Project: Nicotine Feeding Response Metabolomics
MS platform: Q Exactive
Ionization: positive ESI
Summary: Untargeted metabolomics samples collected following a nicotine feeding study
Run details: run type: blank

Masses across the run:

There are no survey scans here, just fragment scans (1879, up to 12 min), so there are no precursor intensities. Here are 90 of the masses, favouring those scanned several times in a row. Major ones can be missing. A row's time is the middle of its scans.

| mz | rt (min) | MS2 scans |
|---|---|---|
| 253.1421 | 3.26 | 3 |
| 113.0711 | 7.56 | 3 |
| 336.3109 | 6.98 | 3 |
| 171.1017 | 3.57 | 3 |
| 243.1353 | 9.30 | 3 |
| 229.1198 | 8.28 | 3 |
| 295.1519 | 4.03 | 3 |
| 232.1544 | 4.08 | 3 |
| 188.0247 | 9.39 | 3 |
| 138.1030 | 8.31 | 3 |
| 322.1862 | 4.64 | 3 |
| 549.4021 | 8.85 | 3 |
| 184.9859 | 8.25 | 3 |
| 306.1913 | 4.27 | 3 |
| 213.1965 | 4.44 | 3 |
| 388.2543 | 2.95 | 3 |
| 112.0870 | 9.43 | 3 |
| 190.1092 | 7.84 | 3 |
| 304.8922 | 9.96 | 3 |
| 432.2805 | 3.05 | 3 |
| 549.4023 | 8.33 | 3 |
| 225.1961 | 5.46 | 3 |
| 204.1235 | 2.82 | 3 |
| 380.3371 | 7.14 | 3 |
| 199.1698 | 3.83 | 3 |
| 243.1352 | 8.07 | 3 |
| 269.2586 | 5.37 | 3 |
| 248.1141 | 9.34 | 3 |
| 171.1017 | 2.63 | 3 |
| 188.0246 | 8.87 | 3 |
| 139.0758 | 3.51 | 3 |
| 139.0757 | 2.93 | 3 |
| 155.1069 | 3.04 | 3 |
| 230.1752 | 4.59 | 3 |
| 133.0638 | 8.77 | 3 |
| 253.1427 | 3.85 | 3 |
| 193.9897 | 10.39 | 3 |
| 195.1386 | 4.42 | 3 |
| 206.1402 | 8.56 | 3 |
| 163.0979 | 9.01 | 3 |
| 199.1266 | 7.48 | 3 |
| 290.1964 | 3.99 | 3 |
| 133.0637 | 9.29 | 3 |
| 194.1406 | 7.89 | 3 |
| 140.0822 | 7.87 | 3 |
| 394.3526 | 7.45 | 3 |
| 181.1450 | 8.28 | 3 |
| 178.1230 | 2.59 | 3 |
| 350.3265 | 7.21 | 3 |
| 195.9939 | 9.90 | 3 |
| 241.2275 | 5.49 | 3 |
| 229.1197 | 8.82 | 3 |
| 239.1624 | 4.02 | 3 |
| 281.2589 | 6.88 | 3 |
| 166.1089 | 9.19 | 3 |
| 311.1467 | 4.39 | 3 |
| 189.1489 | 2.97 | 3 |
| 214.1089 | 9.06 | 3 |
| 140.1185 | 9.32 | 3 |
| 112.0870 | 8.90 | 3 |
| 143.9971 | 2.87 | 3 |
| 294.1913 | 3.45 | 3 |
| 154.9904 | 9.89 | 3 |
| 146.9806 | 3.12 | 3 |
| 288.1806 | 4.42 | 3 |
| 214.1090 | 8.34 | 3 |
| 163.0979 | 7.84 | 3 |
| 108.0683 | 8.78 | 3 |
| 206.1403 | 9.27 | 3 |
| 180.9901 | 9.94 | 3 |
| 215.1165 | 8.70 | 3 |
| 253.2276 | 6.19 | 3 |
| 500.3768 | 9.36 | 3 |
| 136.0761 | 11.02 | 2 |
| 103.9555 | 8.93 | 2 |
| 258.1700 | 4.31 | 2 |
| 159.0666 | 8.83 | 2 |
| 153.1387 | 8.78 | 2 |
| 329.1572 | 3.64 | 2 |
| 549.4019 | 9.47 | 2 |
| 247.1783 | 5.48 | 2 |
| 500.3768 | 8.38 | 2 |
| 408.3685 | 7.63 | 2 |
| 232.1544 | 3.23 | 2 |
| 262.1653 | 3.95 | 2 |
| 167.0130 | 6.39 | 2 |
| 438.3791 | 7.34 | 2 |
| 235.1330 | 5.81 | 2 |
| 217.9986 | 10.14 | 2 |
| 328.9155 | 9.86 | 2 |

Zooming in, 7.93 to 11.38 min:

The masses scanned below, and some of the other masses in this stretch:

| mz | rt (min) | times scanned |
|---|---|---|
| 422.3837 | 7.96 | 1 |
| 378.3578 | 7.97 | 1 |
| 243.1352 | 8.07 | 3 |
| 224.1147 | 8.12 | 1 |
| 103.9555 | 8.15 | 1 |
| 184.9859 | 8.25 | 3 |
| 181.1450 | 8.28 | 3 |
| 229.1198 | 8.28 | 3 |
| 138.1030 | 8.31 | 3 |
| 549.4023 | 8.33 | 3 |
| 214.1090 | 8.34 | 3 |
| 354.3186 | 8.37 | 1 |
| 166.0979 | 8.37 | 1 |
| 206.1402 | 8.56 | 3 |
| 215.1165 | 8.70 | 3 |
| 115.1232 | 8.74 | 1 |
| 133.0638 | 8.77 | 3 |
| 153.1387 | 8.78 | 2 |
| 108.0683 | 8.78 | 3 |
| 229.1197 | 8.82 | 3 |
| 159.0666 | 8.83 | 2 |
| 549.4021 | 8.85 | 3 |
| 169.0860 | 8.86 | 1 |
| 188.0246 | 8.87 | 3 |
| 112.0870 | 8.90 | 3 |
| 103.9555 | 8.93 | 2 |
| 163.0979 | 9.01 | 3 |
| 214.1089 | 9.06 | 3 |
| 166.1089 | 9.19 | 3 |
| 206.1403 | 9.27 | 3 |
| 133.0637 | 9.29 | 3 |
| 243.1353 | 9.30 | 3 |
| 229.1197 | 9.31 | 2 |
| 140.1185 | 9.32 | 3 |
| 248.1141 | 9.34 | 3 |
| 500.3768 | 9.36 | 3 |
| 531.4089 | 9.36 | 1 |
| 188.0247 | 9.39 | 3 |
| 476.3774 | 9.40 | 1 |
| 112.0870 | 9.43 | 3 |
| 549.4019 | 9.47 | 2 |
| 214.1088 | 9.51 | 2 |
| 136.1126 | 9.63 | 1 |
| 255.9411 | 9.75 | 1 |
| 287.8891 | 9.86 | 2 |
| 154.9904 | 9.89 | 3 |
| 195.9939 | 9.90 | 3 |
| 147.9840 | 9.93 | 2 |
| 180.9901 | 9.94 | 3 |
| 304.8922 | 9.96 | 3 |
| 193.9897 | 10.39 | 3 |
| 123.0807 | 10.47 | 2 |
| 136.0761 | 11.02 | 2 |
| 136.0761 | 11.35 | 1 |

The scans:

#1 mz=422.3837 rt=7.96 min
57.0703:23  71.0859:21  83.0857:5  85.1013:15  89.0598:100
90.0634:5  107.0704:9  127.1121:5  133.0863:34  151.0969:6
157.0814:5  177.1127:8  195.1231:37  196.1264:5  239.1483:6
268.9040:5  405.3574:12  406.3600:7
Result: [M+NH4]+ of C23H48O5; a weak lead is 2-[2-[2-(2-pentadecoxyethoxy)ethoxy]ethoxy]ethanol, CCCCCCCCCCCCCCCOCCOCCOCCOCCO or something close to it. Class: Organooxygen compounds.
Peaks: m/z 57.0703 C4H9+; m/z 71.0859 C5H11+; m/z 83.0857 C6H11+; m/z 85.1013 C6H13+; m/z 107.0704 C4H11O3+; m/z 127.1121 C8H15O+; m/z 151.0969 C6H15O4+; m/z 195.1231 C8H19O5+; m/z 405.3574 C23H49O5+ loss of NH3

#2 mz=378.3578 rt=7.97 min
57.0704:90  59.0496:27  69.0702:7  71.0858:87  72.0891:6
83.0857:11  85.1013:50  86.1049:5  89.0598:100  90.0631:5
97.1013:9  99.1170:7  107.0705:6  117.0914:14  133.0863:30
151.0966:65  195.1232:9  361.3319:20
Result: [M+NH4]+ of C21H44O4; a weak lead is 2-[2-(2-pentadecoxyethoxy)ethoxy]ethanol, CCCCCCCCCCCCCCCOCCOCCOCCO or something close to it. Class: Organooxygen compounds.
Candidates for C21H44O4 [M+NH4]+, with the chance of each: 2-[2-(2-pentadecoxyethoxy)ethoxy]ethanol, CCCCCCCCCCCCCCCOCCOCCOCCO (29%); none of these (71%)
Peaks: m/z 57.0704 C4H9+; m/z 59.0496 C3H7O+; m/z 69.0702 C5H9+; m/z 71.0858 C5H11+; m/z 83.0857 C6H11+; m/z 85.1013 C6H13+; m/z 97.1013 C7H13+; m/z 99.1170 C7H15+; m/z 107.0705 C4H11O3+; m/z 117.0914 C6H13O2+; m/z 151.0966 C6H15O4+; m/z 361.3319 C21H45O4+ loss of NH3

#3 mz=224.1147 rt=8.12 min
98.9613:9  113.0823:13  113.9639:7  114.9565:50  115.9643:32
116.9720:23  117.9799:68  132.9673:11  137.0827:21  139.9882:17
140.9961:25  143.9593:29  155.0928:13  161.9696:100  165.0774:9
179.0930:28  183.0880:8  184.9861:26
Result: Mass differences fit CH3NO to 179.0930. Small ions: 155.0928 C6H11N4O+, 137.0827 C6H9N4+, 113.0823 C4H9N4+.

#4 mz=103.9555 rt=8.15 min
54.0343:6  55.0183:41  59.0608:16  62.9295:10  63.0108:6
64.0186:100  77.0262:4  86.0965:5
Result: No confident match or formula.

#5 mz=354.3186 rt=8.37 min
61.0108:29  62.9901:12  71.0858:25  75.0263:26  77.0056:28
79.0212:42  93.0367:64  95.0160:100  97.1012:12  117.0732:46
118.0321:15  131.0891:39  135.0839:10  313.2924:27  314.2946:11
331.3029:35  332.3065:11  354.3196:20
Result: Small ions: 97.1012 C7H13+, 71.0858 C5H11+.

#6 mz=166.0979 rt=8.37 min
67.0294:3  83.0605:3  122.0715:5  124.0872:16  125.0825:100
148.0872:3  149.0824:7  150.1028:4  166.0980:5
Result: Mass differences fit C2H2O to 124.0872. Small ions: 125.0825 C5H9N4+, 124.0872 C6H10N3+, 122.0715 C6H8N3+.

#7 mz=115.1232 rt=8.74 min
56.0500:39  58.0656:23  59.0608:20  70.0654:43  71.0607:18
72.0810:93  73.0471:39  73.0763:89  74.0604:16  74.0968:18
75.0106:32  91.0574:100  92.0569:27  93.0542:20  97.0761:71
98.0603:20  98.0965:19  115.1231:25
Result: Ion C6H15N2+, likely [M+H]+ of C6H14N2; structure open.
Peaks: m/z 56.0500 C3H6N+ loss of C3H9N; m/z 58.0656 C3H8N+ loss of C3H7N; m/z 59.0608 C2H7N2+ loss of C4H8; m/z 70.0654 C4H8N+ loss of C2H7N; m/z 71.0607 C3H7N2+ loss of C3H8; m/z 72.0810 C4H10N+ loss of C2H5N; m/z 73.0763 C3H9N2+ loss of C3H6; m/z 74.0968 C4H12N+ loss of C2H3N; m/z 98.0965 C6H12N+ loss of NH3; m/z 115.1231 C6H15N2+ precursor

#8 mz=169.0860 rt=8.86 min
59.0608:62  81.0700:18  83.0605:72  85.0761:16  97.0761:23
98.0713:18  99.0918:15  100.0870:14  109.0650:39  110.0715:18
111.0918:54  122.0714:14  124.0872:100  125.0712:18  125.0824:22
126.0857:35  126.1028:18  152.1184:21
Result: Mass differences fit C2H4O2 to 109.0650. Small ions: 125.0712 C6H9N2O+, 124.0872 C6H10N3+, 122.0714 C6H8N3+, 111.0918 C6H11N2+, 110.0715 C5H8N3+, 109.0650 C7H9O+, 100.0870 C4H10N3+, 99.0918 C5H11N2+, 98.0713 C4H8N3+, 97.0761 C5H9N2+, 81.0700 C6H9+, 59.0608 C2H7N2+.

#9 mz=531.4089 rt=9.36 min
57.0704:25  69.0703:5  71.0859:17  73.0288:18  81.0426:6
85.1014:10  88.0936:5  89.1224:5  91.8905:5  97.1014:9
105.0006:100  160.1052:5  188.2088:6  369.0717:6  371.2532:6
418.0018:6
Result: Likely CCCCCCCCCCCCOC(=O)CCSCCC(=O)OCCCCCCC(O)CCCCC or a close isomer (C30H58O5S, [M+H]+). Class: Carboxylic acids and derivatives.
Peaks: m/z 57.0704 C4H9+; m/z 69.0703 C5H9+; m/z 71.0859 C5H11+; m/z 73.0288 C3H5O2+; m/z 85.1014 C6H13+; m/z 97.1014 C7H13+; m/z 105.0006 C3H5O2S+

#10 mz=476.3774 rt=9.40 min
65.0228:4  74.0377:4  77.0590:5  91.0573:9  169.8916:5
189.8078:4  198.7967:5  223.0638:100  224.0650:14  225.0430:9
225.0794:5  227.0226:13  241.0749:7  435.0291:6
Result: Likely siloxane background ion.

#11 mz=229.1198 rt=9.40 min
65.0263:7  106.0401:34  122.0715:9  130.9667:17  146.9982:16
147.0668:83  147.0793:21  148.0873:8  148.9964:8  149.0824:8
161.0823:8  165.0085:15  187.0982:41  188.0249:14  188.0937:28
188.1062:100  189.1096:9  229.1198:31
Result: Ion formula probably C11H13N6+. This spectrum alone may not be enough to confirm it.
Peaks: m/z 106.0401 C5H4N3+; m/z 122.0715 C6H8N3+; m/z 147.0668 C7H7N4+ loss of C4H6N2; m/z 147.0793 C8H9N3+•; m/z 148.0873 C8H10N3+ loss of C3H3N3; m/z 149.0824 C7H9N4+ loss of C4H4N2; m/z 161.0823 C8H9N4+ loss of C3H4N2; m/z 187.0982 C10H11N4+ loss of CH2N2; m/z 188.0937 C9H10N5+ loss of C2H3N; m/z 188.1062 C10H12N4+•; m/z 229.1198 C11H13N6+ precursor

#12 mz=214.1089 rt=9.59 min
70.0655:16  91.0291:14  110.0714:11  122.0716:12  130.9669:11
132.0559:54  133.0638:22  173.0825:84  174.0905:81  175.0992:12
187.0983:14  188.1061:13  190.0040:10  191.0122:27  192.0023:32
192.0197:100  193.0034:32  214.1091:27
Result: Ion formula C11H12N5+; adduct and structure open. This scan alone may not settle the call.
Peaks: m/z 70.0655 C4H8N+; m/z 91.0291 C5H3N2+; m/z 110.0714 C5H8N3+; m/z 122.0716 C6H8N3+ loss of C5H4N2; m/z 132.0559 C7H6N3+ loss of C4H6N2; m/z 133.0638 C7H7N3+•; m/z 173.0825 C9H9N4+ loss of C2H3N; m/z 174.0905 C9H10N4+•; m/z 187.0983 C10H11N4+ loss of HCN; m/z 188.1061 C10H12N4+•; m/z 214.1091 C11H12N5+ precursor

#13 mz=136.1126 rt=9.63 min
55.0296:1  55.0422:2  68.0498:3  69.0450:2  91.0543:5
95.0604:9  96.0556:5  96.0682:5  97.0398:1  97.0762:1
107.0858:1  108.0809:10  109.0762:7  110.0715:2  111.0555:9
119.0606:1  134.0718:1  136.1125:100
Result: Ion formula C9H14N+; adduct and structure open.

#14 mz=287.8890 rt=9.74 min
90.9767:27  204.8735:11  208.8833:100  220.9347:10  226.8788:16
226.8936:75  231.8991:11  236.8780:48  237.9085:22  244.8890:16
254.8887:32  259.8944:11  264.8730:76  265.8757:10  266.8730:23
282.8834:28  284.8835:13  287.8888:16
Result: Likely inorganic or metal-containing ion.

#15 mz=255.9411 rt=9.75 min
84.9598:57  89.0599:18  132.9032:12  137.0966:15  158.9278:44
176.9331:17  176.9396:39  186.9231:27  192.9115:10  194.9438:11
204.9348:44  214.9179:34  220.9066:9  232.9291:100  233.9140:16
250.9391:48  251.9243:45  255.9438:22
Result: Likely inorganic or metal-containing ion.

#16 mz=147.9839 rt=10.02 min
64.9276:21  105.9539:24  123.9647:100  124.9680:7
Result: Likely inorganic or metal-containing ion.

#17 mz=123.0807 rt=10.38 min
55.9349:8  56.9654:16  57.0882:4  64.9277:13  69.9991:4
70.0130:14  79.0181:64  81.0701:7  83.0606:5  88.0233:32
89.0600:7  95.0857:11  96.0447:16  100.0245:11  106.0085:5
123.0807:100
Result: Ion C8H11O+, likely [M+H]+ of C8H10O; structure open.

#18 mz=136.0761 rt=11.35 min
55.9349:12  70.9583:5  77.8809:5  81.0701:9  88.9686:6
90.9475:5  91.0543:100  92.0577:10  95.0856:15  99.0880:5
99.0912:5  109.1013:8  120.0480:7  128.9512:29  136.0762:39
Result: Ion formula probably C8H10NO+. This spectrum alone may not be enough to confirm it.
Peaks: m/z 81.0701 C6H9+ loss of C2HNO; m/z 91.0543 C7H7+ loss of CH3NO; m/z 136.0762 C8H10NO+ precursor

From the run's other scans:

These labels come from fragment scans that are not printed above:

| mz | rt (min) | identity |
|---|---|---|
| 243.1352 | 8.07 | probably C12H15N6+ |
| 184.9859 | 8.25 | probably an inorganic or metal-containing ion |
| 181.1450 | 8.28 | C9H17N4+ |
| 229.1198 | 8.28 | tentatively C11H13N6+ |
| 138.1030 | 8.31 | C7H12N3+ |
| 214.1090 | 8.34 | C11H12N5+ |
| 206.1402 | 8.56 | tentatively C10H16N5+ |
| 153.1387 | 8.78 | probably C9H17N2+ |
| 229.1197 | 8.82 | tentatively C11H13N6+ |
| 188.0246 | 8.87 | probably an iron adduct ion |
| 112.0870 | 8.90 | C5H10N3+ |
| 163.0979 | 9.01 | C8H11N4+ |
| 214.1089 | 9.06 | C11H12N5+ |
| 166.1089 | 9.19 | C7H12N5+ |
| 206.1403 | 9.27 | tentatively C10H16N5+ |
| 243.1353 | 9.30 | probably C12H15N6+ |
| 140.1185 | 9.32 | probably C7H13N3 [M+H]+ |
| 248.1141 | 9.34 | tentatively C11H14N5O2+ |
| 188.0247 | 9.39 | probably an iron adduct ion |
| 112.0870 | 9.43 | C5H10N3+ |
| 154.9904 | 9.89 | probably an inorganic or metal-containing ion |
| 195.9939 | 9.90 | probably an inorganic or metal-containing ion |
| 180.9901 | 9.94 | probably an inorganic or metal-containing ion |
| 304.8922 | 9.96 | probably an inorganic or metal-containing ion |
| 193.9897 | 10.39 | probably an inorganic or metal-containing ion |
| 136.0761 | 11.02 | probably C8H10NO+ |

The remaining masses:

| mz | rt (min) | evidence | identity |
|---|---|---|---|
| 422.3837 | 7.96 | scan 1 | tentatively 2-[2-[2-(2-pentadecoxyethoxy)ethoxy]ethoxy]ethanol or an isomer, C23H48O5 [M+NH4]+, usually a lab contaminant |
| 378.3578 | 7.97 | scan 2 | tentatively 2-[2-(2-pentadecoxyethoxy)ethoxy]ethanol or an isomer, C21H44O4 [M+NH4]+, usually a lab contaminant |
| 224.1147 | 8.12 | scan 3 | unassigned |
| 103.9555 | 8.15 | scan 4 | unassigned |
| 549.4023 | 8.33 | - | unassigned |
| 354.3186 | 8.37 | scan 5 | unassigned |
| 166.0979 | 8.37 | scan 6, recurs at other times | unassigned (perhaps background, or a peak's tail) |
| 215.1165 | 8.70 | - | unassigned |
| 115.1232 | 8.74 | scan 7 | probably C6H14N2 [M+H]+ |
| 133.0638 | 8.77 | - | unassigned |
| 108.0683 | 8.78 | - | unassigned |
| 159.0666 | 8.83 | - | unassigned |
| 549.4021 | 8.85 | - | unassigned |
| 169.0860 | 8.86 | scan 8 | unassigned |
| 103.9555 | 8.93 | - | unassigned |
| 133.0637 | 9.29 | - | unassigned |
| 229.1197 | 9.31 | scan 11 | tentatively C11H13N6+ |
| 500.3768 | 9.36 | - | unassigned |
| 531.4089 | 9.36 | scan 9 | likely CCCCCCCCCCCCOC(=O)CCSCCC(=O)OCCCCCCC(O)CCCCC or an isomer, C30H58O5S [M+H]+, usually a lab contaminant |
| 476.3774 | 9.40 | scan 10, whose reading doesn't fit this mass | unassigned |
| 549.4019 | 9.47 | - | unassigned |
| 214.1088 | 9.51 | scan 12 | probably C11H12N5+ |
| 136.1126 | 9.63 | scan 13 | probably C9H14N+ |
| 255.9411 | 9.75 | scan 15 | probably an inorganic or metal-containing ion |
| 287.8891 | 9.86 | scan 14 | probably an inorganic or metal-containing ion |
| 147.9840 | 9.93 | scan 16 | probably an inorganic or metal-containing ion |
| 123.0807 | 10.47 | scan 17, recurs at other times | probably C8H10O [M+H]+ (perhaps background, or a peak's tail) |
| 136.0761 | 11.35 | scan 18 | tentatively C8H10NO+ |